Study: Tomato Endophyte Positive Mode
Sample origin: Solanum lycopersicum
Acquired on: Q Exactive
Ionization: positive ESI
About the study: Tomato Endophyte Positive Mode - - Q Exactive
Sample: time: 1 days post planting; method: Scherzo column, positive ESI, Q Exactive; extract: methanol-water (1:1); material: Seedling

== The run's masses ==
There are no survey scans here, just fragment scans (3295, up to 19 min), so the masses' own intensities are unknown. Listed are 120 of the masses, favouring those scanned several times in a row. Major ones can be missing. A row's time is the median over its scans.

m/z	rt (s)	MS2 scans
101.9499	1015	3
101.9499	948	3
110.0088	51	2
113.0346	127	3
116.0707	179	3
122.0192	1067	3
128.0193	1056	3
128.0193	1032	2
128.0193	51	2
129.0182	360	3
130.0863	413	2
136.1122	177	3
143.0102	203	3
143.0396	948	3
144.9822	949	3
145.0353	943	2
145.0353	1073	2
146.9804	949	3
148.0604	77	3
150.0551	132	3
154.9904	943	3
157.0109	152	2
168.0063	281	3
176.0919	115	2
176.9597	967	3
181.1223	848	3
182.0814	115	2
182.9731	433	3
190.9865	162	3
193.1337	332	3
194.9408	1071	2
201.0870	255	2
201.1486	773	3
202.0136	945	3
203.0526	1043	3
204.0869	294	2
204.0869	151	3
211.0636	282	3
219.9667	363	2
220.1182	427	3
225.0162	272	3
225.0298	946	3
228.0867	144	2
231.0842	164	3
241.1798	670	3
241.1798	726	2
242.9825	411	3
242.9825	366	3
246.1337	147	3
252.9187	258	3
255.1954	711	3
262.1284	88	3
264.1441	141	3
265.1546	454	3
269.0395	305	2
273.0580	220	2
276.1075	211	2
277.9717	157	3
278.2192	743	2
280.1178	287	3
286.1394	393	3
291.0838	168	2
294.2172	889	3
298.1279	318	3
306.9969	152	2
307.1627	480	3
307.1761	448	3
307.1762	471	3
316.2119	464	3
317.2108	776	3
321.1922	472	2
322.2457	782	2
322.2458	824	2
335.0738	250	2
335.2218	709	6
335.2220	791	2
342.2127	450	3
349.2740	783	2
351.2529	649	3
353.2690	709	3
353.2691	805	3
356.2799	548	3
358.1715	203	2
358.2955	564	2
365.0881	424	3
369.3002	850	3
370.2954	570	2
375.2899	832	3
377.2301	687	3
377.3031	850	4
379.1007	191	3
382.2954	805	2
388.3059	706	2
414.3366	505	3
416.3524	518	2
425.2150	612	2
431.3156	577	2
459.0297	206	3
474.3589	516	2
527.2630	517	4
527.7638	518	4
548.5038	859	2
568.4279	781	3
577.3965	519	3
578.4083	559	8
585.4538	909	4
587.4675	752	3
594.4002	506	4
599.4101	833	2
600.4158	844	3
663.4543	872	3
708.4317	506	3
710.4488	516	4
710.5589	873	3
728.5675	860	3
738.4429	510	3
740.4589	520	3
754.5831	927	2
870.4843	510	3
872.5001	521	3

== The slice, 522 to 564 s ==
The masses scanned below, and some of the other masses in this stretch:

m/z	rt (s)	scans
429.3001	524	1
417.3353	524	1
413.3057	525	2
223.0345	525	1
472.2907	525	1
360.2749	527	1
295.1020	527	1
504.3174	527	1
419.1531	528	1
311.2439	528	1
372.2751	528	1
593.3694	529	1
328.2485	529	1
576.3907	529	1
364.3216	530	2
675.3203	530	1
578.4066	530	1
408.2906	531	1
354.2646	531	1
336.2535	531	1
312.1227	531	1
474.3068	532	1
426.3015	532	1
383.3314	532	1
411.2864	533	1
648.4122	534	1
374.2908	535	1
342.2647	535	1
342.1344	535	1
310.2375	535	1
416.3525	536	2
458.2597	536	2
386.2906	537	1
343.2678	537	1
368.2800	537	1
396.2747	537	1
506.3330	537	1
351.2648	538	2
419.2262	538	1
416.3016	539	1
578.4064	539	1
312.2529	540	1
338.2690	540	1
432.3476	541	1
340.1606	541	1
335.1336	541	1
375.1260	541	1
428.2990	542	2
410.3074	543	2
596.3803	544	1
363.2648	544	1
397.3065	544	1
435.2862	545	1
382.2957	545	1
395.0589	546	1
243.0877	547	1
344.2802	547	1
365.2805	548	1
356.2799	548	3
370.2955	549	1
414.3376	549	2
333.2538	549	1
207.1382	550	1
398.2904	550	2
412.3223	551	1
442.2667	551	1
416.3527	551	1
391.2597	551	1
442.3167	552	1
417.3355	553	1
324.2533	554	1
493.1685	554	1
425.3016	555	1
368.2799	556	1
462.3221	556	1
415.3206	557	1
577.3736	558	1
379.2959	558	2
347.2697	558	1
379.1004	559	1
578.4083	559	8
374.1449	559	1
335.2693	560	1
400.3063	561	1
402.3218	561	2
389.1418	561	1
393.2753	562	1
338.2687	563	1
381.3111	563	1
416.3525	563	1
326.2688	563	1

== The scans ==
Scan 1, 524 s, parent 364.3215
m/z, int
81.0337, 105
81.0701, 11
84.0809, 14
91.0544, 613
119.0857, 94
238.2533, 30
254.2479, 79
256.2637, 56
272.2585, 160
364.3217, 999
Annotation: Ion formula probably C23H42NO2+. This spectrum alone may not be enough to confirm it. Estimated probability 0.66.

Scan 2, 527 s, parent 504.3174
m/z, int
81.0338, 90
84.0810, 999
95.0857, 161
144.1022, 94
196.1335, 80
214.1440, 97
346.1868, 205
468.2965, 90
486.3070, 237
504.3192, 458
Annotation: Losses from the precursor: H2O to 486.3070. Fragment formulas: 486.3070 C25H44NO8+, 346.1868 C16H28NO7+, 214.1440 C11H20NO3+, 144.1022 C7H14NO2+, 95.0857 C7H11+, 84.0810 C5H10N+. Ion formula probably C25H46NO9+. Estimated probability 0.82.

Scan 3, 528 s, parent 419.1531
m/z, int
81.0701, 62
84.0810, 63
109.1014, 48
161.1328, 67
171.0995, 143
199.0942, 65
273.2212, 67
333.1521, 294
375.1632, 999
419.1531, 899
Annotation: Losses from the precursor: CO2 to 375.1632, C3H2O3 to 333.1521. C16H28NaO11+; most likely C16H28O11 as [M+Na]+. No structure assigned. Estimated probability 0.78.

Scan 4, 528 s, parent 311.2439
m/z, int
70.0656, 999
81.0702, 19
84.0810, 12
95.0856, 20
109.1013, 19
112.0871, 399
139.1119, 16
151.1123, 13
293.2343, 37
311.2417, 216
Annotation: By mass alone: 112.0871 C5H10N3+, 70.0656 C4H8N+. Ranked ion formulas (unconfirmed): C16H31N4O2+ 0.88. Top candidate: [M+H]+ of C16H30N4O2.

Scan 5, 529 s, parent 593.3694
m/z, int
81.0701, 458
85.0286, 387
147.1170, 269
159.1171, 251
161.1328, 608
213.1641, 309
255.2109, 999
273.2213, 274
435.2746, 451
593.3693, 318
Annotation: Assigned product ions: 435.2746 C25H39O6+, 255.2109 C19H27+, 161.1328 C12H17+, 81.0701 C6H9+. C33H53O9+; most likely C33H52O9 as [M+H]+. No structure assigned. Estimated probability 0.71. Class: Steroids and steroid derivatives.

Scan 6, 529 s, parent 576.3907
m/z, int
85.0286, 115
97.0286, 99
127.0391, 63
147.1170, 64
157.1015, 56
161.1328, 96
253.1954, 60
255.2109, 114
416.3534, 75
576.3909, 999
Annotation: C33H54NO7+; most likely C33H53NO7 as [M+H]+. No structure assigned. Estimated probability 0.88. Class: Steroids and steroid derivatives.

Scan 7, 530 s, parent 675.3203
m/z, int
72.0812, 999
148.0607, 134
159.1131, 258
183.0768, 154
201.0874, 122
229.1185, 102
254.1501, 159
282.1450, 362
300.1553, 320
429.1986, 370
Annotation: C28H47N6O13+; most likely C28H46N6O13 as [M+H]+. No structure assigned. Estimated probability 0.92.
Possible structures for C28H46N6O13 [M+H]+ (probability): CC(=O)NC(C)C(=O)NC(CO)C(=O)NC(C(=O)NC(CCC(=O)O)C(=O)NC(C(=O)NC(CCC(=O)O)C(=O)O)C(C)C)C(C)C (in silico), p=15%; none of these, p=85%

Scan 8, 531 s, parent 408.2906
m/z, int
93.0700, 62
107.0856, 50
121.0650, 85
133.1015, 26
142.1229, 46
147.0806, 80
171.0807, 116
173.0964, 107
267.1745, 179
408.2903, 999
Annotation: Assigned ions: 267.1745 C19H23O+, 173.0964 C12H13O+, 171.0807 C12H11O+, 147.0806 C10H11O+, 121.0650 C8H9O+, 93.0700 C7H9+. C27H38NO2+; most likely C27H37NO2 as [M+H]+. No structure assigned. Estimated probability 0.87.

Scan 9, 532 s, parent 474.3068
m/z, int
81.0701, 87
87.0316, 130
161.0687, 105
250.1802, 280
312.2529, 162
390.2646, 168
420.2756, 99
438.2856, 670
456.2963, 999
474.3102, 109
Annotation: The ion is C24H44NO8+. Estimated probability 0.99.

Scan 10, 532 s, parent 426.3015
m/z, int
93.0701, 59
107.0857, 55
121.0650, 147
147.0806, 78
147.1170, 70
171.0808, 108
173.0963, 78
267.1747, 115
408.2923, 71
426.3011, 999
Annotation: Peaks explained: 267.1747 C19H23O+, 171.0808 C12H11O+, 147.0806 C10H11O+, 121.0650 C8H9O+. The ion is C27H40NO3+. Estimated probability 0.99.

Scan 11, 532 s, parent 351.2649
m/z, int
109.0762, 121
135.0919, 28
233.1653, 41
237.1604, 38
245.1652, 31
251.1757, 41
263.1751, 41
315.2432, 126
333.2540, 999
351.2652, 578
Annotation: Assigned product ions: 333.2540 C20H33N2O2+, 315.2432 C20H31N2O+, 109.0762 C6H9N2+. The ion is C20H35N2O3+. Estimated probability 1.00.

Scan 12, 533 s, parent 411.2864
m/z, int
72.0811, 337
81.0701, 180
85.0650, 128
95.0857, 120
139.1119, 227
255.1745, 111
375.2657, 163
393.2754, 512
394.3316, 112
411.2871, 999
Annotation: Losses from the precursor: H2O to 393.2754, 2 H2O to 375.2657. Ion formula probably C22H39N2O5+. A better scan would help confirm this. Estimated probability 0.75.

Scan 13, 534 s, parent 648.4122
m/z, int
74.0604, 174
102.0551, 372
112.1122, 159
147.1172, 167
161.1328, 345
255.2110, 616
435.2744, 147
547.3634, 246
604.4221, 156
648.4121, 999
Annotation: Losses from the precursor: CO2 to 604.4221. By mass alone: 161.1328 C12H17+, 147.1172 C11H15+, 112.1122 C7H14N+, 102.0551 C4H8NO2+, 74.0604 C3H8NO+. Ranked ion formulas (unconfirmed): C36H58NO9+ 0.56.

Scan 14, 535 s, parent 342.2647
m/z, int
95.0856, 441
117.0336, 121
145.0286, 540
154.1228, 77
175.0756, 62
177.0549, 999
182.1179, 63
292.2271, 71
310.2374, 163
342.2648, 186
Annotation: Fragment formulas: 310.2374 C18H32NO3+, 154.1228 C9H16NO+, 117.0336 C8H5O+, 95.0856 C7H11+. The ion is C19H36NO4+.

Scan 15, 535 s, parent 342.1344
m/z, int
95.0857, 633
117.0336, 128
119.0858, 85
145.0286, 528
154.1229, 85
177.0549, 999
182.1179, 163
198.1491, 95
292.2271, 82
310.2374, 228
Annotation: Assigned ions: 177.0549 C10H9O3+, 95.0857 C7H11+. Ion formula probably C19H20NO5+. Estimated probability 0.53.

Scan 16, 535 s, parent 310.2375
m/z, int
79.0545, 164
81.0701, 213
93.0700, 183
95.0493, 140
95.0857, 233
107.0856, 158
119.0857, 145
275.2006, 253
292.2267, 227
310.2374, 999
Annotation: Assigned ions: 292.2267 C18H30NO2+, 275.2006 C18H27O2+, 95.0857 C7H11+, 93.0700 C7H9+, 81.0701 C6H9+, 79.0545 C6H7+. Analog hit: FA 18:2;O3 | [M+H-H2O]+ | delta -0.9840 | +HN -O. Ion formula C18H32NO3+. The link is tentative.

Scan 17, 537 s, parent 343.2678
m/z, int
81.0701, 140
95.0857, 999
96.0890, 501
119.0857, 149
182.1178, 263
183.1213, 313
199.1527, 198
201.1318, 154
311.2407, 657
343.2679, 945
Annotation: Losses from the precursor: CH4O to 311.2407. Ion formula probably C19H36NO4+. The selected precursor is its M+1 isotope peak.

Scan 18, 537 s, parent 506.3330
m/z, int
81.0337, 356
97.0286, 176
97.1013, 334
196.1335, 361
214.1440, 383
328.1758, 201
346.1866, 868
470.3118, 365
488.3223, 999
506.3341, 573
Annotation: Losses from the precursor: H2O to 488.3223, 2 H2O to 470.3118. By mass alone: 97.1013 C7H13+, 97.0286 C5H5O2+, 81.0337 C5H5O+.

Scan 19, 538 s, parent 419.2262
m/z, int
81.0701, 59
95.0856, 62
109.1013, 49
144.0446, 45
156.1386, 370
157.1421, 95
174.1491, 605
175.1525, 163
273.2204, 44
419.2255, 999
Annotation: By mass alone: 174.1491 C9H20NO2+, 156.1386 C9H18NO+, 109.1013 C8H13+, 95.0856 C7H11+, 81.0701 C6H9+.

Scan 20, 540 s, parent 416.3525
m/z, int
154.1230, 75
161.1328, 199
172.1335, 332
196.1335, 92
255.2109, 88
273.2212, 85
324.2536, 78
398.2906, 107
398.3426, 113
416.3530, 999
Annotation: Losses from the precursor: H2O to 398.3426. Fragment formulas: 398.3426 C27H44NO+, 273.2212 C19H29O+, 255.2109 C19H27+, 196.1335 C11H18NO2+, 172.1335 C9H18NO2+, 161.1328 C12H17+. Likely Tomatidine, CC1CCC2(NC1)OC1CC3C4CCC5CC(O)CCC5(C)C4CCC3(C)C1C2C (C27H45NO2, [M+H]+). Estimated probability 0.82.
Possible structures for C27H45NO2 [M+H]+ (probability): Tomatidine, CC1CCC2(NC1)OC1CC3C4CCC5CC(O)CCC5(C)C4CCC3(C)C1C2C, p=82%; none of these, p=18%

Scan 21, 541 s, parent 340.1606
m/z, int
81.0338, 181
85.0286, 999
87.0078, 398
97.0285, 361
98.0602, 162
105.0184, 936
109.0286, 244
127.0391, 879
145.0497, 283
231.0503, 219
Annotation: C13H26NO9+; most likely C13H22O9 as [M+NH4]+. No structure assigned. Estimated probability 0.97.
Possible structures for C13H22O9 [M+NH4]+ (probability): CCCCOC1OC(COC(=O)CC(=O)O)C(O)C(O)C1O (in silico), p=11%; CC(C)COC1OC(COC(=O)CC(=O)O)C(O)C(O)C1O (in silico), p=3%; none of these, p=86%

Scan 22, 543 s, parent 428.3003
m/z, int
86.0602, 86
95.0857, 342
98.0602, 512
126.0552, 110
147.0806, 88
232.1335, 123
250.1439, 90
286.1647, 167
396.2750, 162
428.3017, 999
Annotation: Losses from the precursor: CH4O to 396.2750. By mass alone: 126.0552 C6H8NO2+, 98.0602 C5H8NO+, 95.0857 C7H11+, 86.0602 C4H8NO+. Ranked ion formulas (unconfirmed): C23H42NO6+ 0.84.

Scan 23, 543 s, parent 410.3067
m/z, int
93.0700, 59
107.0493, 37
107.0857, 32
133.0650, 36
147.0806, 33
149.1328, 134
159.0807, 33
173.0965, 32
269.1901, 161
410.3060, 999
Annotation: Ranked ion formulas (unconfirmed): C27H40NO2+ 0.86. Under C27H40NO2+: fragment formulas: 269.1901 C19H25O+, 159.0807 C11H11O+, 149.1328 C11H17+, 133.0650 C9H9O+, 107.0493 C7H7O+, 93.0700 C7H9+.

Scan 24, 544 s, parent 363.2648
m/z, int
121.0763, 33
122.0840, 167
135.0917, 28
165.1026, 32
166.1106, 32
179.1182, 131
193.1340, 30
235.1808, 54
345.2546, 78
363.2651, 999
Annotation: Ion formula probably C21H35N2O3+. Estimated probability 0.70.

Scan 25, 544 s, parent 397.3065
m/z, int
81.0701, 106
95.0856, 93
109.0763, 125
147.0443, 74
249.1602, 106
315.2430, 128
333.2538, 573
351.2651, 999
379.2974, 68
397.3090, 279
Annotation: C22H41N2O4+; most likely C22H40N2O4 as [M+H]+. No structure assigned. Estimated probability 0.73.

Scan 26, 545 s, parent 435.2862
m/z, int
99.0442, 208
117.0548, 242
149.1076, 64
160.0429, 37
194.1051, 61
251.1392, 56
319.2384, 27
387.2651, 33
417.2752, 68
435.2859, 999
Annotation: Losses from the precursor: H2O to 417.2752. Assigned ions: 417.2752 C24H37N2O4+, 117.0548 C5H9O3+, 99.0442 C5H7O2+. Ion formula probably C24H39N2O5+. Estimated probability 0.81.
Possible structures for C24H38N2O5 [M+H]+ (probability): CCCCCCCc1oc2nc(=O)n(C3CC(O)C(CO)O3)cc2c1CCCCCC, p=13%; none of these, p=87%

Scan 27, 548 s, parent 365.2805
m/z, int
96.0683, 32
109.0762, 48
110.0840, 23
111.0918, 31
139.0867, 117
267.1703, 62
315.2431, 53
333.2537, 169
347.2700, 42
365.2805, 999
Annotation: The ion is C21H37N2O3+. Estimated probability 0.95.

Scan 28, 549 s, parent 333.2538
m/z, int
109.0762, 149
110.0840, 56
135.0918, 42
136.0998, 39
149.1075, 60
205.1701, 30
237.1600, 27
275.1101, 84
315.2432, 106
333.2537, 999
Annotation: Losses from the precursor: H2O to 315.2432. Fragment formulas: 315.2432 C20H31N2O+, 149.1075 C9H13N2+, 109.0762 C6H9N2+. C20H33N2O2+; most likely C20H32N2O2 as [M+H]+. No structure assigned. Estimated probability 0.78.

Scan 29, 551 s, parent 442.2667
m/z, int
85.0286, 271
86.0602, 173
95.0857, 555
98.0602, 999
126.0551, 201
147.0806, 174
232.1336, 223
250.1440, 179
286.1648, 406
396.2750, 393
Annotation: Ion formula probably C19H40NO10+. A better scan would help confirm this. Estimated probability 0.76.

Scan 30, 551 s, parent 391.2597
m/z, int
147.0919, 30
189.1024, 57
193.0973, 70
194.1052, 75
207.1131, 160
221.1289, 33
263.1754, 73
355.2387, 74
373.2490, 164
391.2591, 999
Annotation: Fragments: 373.2490 C22H33N2O3+, 355.2387 C22H31N2O2+, 263.1754 C15H23N2O2+, 207.1131 C11H15N2O2+, 193.0973 C10H13N2O2+, 189.1024 C11H13N2O+. Ion formula probably C22H35N2O4+. Estimated probability 0.70.

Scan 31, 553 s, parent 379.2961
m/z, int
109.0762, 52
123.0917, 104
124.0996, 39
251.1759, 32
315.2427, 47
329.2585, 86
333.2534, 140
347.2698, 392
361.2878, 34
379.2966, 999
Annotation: Fragment formulas: 347.2698 C21H35N2O2+, 333.2534 C20H33N2O2+. Ion formula probably C22H39N2O3+. Estimated probability 0.69.

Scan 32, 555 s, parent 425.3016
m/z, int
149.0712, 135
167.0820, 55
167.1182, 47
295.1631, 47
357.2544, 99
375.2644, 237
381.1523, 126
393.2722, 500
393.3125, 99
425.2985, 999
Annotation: By mass alone: 167.1182 C9H15N2O+.

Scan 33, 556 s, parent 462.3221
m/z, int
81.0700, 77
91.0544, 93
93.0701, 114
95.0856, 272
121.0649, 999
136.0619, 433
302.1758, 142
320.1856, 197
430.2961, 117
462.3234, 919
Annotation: Losses from the precursor: CH4O to 430.2961. Ion formula probably C27H44NO5+. Estimated probability 0.79.

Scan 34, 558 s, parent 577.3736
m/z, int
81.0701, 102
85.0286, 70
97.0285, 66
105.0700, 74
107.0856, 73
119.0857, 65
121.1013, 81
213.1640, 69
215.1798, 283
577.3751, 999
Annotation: Ion formula probably C33H53O8+. Another ion of the same compound would help confirm this. Estimated probability 0.58.

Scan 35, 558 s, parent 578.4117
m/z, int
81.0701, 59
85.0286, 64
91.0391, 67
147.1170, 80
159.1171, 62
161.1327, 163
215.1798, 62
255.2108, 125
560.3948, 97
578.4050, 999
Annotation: By mass alone: 161.1327 C12H17+, 159.1171 C12H15+, 147.1170 C11H15+, 91.0391 C3H7O3+, 85.0286 C4H5O2+.

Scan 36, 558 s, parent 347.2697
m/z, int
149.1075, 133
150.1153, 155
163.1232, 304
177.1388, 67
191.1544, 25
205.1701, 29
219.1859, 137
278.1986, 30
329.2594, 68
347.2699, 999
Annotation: C21H35N2O2+; most likely C21H34N2O2 as [M+H]+. No structure assigned. Estimated probability 0.71.

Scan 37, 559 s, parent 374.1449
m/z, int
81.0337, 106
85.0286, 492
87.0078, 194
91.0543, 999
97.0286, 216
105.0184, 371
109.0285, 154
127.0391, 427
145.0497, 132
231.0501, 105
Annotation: Tentatively O=C(O)CC(=O)OCC1OC(OCc2ccccc2)C(O)C(O)C1O or a related isomer (C16H20O9, [M+NH4]+). Estimated probability 0.56.

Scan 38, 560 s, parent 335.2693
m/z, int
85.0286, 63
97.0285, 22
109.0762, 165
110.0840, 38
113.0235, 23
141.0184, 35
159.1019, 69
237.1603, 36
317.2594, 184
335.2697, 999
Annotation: Losses from the precursor: H2O to 317.2594. Assigned ions: 317.2594 C20H33N2O+, 109.0762 C6H9N2+. C20H35N2O2+; most likely C20H34N2O2 as [M+H]+. No structure assigned. Estimated probability 0.71.

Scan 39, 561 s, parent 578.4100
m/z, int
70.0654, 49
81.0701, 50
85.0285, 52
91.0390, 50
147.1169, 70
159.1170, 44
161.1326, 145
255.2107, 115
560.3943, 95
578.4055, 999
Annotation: By mass alone: 161.1326 C12H17+, 147.1169 C11H15+, 91.0390 C3H7O3+, 85.0285 C4H5O2+, 81.0701 C6H9+.

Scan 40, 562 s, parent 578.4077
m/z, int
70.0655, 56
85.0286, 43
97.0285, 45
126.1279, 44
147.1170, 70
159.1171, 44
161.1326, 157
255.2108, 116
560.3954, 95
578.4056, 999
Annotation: Ion formula probably C33H56NO7+. Estimated probability 0.62.
Possible structures for C33H55NO7 [M+H]+ (probability): CC1CCC2(NC1)OC1CC3C4CCC5CC(OC6OC(CO)C(O)C(O)C6O)CCC5(C)C4CCC3(C)C1C2C, p=44%; Capsicastrine, CC1CCC(C(C)C2C(O)CC3C4CC=C5CC(OC6OC(CO)C(O)C(O)C6O)CCC5(C)C4CCC32C)NC1, p=4%; none of these, p=52%

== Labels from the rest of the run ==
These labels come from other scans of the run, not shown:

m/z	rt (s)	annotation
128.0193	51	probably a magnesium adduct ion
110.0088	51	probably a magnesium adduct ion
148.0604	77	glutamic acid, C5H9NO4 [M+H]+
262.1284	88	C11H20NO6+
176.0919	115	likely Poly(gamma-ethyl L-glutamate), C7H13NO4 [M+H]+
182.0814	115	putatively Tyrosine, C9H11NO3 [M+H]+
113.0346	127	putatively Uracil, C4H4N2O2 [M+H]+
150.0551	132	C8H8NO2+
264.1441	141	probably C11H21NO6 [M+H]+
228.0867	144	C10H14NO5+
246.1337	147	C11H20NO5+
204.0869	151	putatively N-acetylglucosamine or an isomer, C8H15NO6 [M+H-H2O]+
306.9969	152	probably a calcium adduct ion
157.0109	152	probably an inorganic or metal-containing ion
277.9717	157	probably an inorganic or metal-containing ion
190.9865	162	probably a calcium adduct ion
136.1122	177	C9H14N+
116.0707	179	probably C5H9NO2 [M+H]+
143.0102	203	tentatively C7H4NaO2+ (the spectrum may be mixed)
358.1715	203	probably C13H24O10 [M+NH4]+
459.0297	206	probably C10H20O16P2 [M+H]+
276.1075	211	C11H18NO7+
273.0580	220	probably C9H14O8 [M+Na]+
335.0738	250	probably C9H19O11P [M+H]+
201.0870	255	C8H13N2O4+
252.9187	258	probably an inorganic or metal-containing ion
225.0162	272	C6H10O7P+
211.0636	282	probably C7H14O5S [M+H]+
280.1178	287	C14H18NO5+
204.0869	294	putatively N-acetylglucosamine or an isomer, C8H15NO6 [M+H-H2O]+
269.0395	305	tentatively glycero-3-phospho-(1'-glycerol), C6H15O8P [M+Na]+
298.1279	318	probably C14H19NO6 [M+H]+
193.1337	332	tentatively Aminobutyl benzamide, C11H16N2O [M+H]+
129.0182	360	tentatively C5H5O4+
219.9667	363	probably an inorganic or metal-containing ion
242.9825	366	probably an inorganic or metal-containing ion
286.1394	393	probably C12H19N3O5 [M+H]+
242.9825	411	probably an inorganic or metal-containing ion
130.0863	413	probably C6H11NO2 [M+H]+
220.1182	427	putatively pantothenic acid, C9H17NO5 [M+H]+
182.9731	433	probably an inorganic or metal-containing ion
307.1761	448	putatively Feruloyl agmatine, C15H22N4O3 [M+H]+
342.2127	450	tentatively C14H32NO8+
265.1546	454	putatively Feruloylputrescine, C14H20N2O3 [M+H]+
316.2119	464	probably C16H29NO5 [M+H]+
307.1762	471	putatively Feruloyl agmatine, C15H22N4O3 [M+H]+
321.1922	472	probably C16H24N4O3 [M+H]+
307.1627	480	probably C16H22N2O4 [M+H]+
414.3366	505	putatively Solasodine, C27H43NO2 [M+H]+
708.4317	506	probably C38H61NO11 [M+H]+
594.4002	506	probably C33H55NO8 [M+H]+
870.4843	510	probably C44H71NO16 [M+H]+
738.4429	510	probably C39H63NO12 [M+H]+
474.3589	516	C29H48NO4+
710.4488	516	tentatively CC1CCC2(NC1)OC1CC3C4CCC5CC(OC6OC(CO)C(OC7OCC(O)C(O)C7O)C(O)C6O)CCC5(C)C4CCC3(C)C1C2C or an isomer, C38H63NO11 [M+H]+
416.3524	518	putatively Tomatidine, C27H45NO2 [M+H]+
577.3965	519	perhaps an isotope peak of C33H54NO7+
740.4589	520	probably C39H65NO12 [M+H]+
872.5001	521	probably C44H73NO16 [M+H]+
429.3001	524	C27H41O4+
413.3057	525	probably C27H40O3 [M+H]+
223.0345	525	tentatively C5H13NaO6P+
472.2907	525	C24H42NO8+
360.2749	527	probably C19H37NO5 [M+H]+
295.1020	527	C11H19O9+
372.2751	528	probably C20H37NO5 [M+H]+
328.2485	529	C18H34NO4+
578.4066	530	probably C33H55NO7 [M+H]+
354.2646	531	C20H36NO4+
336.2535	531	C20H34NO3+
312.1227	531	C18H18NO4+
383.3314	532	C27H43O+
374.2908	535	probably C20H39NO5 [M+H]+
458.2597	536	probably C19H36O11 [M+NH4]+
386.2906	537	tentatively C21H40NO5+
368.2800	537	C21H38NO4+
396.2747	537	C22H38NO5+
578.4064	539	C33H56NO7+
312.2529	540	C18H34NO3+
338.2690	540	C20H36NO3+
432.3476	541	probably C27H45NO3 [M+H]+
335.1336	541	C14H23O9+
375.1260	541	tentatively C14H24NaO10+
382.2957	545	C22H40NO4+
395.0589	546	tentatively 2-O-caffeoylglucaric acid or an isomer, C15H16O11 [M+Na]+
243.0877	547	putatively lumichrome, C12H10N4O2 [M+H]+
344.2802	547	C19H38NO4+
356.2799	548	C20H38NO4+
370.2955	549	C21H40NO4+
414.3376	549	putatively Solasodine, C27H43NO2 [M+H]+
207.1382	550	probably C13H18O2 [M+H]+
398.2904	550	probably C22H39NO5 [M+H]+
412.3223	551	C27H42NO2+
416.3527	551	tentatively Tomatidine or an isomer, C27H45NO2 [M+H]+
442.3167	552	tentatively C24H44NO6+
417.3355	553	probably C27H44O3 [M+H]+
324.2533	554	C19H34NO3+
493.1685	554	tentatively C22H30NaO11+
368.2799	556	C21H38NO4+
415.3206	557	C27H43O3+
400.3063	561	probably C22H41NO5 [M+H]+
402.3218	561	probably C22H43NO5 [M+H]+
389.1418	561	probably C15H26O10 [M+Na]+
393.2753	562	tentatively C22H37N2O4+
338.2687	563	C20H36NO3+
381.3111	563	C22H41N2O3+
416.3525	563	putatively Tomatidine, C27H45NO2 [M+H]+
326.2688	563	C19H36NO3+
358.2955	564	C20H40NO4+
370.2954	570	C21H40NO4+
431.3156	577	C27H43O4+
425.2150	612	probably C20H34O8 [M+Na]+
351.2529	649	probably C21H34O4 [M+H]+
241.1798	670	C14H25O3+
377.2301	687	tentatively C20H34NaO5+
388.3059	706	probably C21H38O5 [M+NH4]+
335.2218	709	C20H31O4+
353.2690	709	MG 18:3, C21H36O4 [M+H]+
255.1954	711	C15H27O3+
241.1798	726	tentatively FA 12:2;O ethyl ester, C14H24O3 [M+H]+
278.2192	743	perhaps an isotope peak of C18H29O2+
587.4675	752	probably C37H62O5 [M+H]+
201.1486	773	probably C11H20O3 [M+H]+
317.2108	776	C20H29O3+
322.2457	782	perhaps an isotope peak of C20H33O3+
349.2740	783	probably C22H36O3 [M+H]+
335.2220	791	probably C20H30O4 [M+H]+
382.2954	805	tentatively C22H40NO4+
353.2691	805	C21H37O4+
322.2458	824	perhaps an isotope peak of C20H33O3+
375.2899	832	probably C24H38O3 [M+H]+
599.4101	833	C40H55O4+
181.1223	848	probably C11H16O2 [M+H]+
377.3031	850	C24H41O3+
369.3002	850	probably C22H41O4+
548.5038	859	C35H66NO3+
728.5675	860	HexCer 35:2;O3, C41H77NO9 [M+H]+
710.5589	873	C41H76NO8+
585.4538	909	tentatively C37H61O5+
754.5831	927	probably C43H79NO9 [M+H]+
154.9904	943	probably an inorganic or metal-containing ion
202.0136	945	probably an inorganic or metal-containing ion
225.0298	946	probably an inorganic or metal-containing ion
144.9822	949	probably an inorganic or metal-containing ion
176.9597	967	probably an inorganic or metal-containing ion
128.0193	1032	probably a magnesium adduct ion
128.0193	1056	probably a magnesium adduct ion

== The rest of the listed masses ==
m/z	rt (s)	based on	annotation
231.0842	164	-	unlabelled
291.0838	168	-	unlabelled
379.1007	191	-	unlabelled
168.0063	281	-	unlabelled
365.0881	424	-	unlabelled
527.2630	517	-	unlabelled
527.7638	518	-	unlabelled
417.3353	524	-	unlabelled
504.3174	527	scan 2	tentatively C25H46NO9+
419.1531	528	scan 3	probably C16H28O11 [M+Na]+
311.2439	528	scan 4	unlabelled
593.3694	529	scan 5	probably C33H52O9 [M+H]+
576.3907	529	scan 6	probably C33H53NO7 [M+H]+
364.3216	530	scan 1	tentatively C23H42NO2+
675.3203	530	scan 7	probably C28H46N6O13 [M+H]+
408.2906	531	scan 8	probably C27H37NO2 [M+H]+
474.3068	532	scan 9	C24H44NO8+
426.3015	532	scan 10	C27H40NO3+
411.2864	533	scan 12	tentatively C22H39N2O5+
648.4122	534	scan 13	unlabelled
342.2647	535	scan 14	probably C19H36NO4+
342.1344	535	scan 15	tentatively C19H20NO5+
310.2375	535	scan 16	C18H32NO3+
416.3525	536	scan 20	likely Tomatidine, C27H45NO2 [M+H]+
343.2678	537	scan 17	perhaps an isotope peak of C19H36NO4+
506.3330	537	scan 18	unlabelled
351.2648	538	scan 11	C20H35N2O3+
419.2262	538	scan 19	unlabelled
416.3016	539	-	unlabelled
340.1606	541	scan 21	probably C13H22O9 [M+NH4]+
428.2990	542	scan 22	unlabelled
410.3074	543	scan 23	unlabelled
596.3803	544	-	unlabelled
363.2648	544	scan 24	tentatively C21H35N2O3+
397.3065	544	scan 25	probably C22H40N2O4 [M+H]+
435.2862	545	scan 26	tentatively C24H39N2O5+
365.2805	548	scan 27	C21H37N2O3+
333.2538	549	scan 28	probably C20H32N2O2 [M+H]+
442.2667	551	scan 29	tentatively C19H40NO10+
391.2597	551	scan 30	tentatively C22H35N2O4+
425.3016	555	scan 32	unlabelled
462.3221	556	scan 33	tentatively C27H44NO5+
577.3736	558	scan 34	tentatively C33H53O8+
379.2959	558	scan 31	tentatively C22H39N2O3+
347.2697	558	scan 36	probably C21H34N2O2 [M+H]+
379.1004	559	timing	probably [M+Na]+ of the molecule that gives 374.1449 (tentatively O=C(O)CC(=O)OCC1OC(OCc2ccccc2)C(O)C(O)C1O or an isomer)
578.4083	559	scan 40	tentatively C33H56NO7+
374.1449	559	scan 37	tentatively O=C(O)CC(=O)OCC1OC(OCc2ccccc2)C(O)C(O)C1O or an isomer, C16H20O9 [M+NH4]+
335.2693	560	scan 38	probably C20H34N2O2 [M+H]+
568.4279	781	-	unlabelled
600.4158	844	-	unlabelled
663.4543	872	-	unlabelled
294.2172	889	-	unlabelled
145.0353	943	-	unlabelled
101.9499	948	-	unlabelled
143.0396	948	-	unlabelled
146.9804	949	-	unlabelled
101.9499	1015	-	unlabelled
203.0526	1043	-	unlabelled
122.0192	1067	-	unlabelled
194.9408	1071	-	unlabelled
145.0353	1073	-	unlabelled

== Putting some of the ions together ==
- At 559 s, 2 masses probably come from one molecule, tentatively O=C(O)CC(=O)OCC1OC(OCc2ccccc2)C(O)C(O)C1O or an isomer (C16H20O9): 374.1449 [M+NH4]+ and 379.1004 [M+Na]+.